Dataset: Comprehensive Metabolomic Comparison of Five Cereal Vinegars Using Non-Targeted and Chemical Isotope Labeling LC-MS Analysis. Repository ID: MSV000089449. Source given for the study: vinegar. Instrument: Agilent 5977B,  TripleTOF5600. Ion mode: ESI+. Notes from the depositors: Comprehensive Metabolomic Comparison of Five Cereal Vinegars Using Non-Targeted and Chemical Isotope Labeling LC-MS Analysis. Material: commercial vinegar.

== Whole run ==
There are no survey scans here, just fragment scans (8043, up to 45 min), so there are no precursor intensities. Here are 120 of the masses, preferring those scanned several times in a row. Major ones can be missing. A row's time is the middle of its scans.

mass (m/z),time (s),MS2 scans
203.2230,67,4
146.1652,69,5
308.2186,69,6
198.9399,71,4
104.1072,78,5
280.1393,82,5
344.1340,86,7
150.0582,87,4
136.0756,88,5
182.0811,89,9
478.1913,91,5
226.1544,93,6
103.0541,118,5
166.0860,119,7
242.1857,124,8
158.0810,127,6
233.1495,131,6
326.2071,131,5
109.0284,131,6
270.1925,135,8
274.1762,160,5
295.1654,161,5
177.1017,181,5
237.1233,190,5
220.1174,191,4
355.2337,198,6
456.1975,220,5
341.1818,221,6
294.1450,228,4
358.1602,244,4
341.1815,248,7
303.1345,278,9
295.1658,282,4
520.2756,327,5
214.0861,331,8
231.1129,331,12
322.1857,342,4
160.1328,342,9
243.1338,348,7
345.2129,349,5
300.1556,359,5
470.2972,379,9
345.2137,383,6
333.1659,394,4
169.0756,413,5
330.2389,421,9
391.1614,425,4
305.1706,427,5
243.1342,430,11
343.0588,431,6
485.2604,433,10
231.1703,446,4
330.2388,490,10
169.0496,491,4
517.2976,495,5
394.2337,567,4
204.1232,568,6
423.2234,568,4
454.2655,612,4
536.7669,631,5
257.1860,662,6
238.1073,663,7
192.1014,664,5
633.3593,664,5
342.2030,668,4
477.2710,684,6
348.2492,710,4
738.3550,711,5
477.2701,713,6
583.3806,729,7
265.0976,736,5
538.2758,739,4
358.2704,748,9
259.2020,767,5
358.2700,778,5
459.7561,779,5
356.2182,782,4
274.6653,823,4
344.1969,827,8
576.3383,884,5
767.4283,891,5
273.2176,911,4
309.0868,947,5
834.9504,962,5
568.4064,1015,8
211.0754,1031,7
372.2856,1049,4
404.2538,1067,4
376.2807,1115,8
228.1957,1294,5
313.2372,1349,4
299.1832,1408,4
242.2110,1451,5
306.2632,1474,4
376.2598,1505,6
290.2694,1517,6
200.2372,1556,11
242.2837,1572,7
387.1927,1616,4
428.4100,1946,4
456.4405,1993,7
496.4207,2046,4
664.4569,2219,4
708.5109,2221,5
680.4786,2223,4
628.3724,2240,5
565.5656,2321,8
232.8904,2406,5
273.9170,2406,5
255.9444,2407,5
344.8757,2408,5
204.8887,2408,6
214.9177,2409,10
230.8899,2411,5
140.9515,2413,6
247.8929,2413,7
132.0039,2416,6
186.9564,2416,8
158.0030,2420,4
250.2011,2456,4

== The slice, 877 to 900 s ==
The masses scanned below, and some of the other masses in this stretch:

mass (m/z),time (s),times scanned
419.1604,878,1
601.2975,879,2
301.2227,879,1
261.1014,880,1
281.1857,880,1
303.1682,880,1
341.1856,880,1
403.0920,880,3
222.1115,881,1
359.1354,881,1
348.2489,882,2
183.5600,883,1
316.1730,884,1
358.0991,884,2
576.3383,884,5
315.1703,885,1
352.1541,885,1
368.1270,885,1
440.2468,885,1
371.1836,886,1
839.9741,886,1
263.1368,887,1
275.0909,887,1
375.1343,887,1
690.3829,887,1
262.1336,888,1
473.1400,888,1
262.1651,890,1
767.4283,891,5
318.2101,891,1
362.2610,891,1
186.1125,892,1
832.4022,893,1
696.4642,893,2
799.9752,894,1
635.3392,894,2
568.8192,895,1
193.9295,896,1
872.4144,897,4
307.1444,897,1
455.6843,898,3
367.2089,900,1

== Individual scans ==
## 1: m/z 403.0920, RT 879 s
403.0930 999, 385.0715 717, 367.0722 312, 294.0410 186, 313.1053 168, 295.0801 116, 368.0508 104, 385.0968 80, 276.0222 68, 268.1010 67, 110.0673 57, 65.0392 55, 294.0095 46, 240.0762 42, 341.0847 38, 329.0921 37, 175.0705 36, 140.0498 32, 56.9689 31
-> Precursor loses 2 H2O to 367.0722. Fragments with one fitting formula: 65.0392 C5H5+.

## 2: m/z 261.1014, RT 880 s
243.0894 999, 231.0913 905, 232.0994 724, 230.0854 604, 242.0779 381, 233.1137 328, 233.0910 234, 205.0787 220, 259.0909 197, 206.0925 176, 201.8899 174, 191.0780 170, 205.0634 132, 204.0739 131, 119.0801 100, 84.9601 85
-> Ion C17H13N2O+, likely [M+H]+ of C17H12N2O; structure open.

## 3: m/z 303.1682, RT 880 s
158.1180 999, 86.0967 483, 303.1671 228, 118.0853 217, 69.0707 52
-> Ion formula probably C15H24N2NaO3+. Class: Carboxylic acids and derivatives. This ion alone may not settle the call.
Peak assignments:
- m/z 69.0707 C5H9+
- m/z 86.0967 C5H12N+
- m/z 158.1180 C8H16NO2+
- m/z 303.1671 C15H24N2NaO3+ precursor

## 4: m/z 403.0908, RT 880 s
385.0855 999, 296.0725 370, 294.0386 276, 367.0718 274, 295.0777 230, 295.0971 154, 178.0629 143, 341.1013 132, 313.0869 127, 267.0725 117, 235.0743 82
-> Precursor loses 2 H2O to 367.0718. Ranked ion formulas (unconfirmed): C12H24N2O9PS+ 0.11.

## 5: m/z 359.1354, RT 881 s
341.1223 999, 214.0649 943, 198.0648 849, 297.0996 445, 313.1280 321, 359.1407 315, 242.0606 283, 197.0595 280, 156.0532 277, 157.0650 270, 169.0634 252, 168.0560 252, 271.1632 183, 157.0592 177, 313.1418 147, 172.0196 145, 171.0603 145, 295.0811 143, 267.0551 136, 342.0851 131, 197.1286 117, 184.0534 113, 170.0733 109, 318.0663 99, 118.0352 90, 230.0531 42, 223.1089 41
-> Ion formula probably C20H20N2NaO3+. This ion alone may not settle the call.
Peak assignments:
- m/z 156.0532 C6H8N2O3+•
- m/z 157.0592 C4H10N2NaO3+
- m/z 157.0650 C11H9O+
- m/z 169.0634 C10H10NaO+
- m/z 170.0733 C12H10O+•
- m/z 197.0595 C13H9O2+
- m/z 198.0648 C11H11NaO2+•
- m/z 297.0996 C18H14N2NaO+ (C2H6O2 lost)
- m/z 359.1407 C20H20N2NaO3+ precursor

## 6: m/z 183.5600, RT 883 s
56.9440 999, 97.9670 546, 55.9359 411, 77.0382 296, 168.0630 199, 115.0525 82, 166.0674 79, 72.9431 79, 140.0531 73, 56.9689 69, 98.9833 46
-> Reads as inorganic or metal-containing ion.

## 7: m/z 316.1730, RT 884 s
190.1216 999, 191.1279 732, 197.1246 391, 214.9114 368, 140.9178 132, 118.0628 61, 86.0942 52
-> Ion formula probably C18H23N2O3+. What was isolated is the M+1 isotope of that ion.

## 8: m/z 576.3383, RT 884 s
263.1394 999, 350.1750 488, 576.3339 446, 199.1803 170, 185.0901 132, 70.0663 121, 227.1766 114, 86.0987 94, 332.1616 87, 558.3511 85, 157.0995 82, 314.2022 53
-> Ion C29H46N5O7+, likely [M+H]+ of C29H45N5O7; structure open. Class: Polypeptides.
Peak assignments:
- m/z 185.0901 C6H11N5O2+•
- m/z 199.1803 C11H23N2O+
- m/z 227.1766 C12H23N2O2+
- m/z 263.1394 C14H19N2O3+
- m/z 314.2022 C10H28N5O6+
- m/z 332.1616 C17H22N3O4+
- m/z 576.3339 C29H46N5O7+ precursor

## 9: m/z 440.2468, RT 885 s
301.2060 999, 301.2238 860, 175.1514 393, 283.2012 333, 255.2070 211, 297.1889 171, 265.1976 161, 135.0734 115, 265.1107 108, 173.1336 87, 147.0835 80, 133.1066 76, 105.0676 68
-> [M+H]+ of C23H37NO5S; a weak lead is LTE4, CCCCCC=CCC=CC=CC=CC(SCC(N)C(=O)O)C(O)CCCC(=O)O or something close to it.
Peak assignments:
- m/z 147.0835 C7H15OS+
- m/z 173.1336 C13H17+
- m/z 175.1514 C10H23S+
- m/z 265.1107 C11H21O5S+
- m/z 265.1976 C17H29S+
- m/z 297.1889 C17H29O2S+
Ranked candidates for C23H37NO5S [M+H]+:
- LTE4, CCCCCC=CCC=CC=CC=CC(SCC(N)C(=O)O)C(O)CCCC(=O)O, p=0.43
- something else, p=0.57

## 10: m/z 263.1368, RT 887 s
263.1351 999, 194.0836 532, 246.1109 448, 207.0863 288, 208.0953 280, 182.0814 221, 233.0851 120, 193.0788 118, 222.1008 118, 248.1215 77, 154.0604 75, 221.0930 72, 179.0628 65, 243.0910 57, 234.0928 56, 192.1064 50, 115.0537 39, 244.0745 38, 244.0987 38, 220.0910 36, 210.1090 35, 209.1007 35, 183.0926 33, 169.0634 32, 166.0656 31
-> Precursor loses NH3 to 246.1109. Fragments with one fitting formula: 115.0537 C9H7+.

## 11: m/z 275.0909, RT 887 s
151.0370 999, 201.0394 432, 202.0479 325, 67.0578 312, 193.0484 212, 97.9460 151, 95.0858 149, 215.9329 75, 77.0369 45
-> Ion formula C15H15O5+; adduct and structure open. A better scan would help confirm this. Some main peaks are unassigned, so the spectrum may be mixed.

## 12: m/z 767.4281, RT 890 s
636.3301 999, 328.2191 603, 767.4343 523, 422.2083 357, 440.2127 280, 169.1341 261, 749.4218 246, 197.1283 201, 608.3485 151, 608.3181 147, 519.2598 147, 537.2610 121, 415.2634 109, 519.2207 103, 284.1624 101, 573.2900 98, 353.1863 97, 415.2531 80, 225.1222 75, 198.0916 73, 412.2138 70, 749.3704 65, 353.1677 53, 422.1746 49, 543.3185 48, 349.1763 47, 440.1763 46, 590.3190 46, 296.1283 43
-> Precursor loses H2O to 749.4218. Fragments with one fitting formula: 169.1341 C9H17N2O+.

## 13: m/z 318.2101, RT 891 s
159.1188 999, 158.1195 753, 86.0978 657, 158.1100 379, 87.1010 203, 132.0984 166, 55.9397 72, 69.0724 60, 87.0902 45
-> Ion formula probably C15H29N2O5+. What was isolated is the M+1 isotope of that ion.

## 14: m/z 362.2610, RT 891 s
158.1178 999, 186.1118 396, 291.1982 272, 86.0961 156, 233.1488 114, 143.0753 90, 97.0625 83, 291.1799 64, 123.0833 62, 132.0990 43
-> Fragments with one fitting formula: 158.1178 C8H16NO2+, 86.0961 C5H12N+. Commonly read as 86.0961 (leucine or isoleucine immonium), though other structures fit.

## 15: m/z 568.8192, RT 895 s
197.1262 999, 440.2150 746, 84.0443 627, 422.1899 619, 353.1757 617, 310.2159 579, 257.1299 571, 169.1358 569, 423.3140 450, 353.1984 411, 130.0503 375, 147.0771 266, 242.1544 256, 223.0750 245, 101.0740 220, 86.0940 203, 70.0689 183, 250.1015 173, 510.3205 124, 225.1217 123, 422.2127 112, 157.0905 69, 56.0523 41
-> Fragments with one fitting formula: 130.0503 C5H8NO3+, 84.0443 C4H6NO+. Commonly read as 84.0443 (glutamate or glutamine fragment), though other structures fit.

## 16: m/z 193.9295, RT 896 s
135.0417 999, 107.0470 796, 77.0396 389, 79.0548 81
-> Not annotated.

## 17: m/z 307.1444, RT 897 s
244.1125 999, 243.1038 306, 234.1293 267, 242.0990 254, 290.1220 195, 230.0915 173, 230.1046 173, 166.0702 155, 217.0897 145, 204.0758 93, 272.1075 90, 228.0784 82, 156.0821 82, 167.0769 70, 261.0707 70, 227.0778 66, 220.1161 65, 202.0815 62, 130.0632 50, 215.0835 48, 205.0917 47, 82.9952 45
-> Ranked ion formulas (unconfirmed): C19H19N2O2+ 0.41.

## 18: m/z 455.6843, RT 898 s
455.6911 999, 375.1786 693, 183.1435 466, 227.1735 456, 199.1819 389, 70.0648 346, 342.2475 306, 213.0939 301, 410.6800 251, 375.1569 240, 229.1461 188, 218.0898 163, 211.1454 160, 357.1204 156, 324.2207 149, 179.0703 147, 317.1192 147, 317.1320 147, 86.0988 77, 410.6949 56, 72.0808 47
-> Fragments with one fitting formula: 72.0808 C4H10N+, 70.0648 C4H8N+. Commonly read as 70.0648 (proline immonium), though other structures fit.

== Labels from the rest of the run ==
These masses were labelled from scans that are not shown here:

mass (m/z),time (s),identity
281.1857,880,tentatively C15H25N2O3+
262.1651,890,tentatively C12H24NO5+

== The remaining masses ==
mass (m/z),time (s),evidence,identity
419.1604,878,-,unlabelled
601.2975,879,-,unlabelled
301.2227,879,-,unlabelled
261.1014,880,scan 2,probably C17H12N2O [M+H]+
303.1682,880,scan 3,tentatively C15H24N2NaO3+
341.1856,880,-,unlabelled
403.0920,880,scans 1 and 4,unlabelled
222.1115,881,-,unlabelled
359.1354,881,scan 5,tentatively C20H20N2NaO3+
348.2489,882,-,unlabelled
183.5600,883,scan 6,probably an inorganic or metal-containing ion
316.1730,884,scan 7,perhaps an isotope peak of C18H23N2O3+
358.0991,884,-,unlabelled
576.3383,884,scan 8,probably C29H45N5O7 [M+H]+
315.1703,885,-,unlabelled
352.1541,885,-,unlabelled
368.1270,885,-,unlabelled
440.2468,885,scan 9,"tentatively LTE4 or an isomer, C23H37NO5S [M+H]+"
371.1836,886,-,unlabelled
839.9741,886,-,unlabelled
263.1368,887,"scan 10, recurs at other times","unlabelled (perhaps background, or a peak's tail)"
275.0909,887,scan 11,probably C15H15O5+ (the spectrum may be mixed)
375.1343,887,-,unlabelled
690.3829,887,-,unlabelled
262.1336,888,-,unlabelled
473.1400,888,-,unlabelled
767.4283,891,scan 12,unlabelled
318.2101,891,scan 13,perhaps an isotope peak of C15H29N2O5+
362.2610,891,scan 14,unlabelled
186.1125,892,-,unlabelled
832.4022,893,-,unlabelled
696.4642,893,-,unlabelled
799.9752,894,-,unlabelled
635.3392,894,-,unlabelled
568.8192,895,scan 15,unlabelled
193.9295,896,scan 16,unlabelled
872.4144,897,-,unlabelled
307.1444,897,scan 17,unlabelled
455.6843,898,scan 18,unlabelled
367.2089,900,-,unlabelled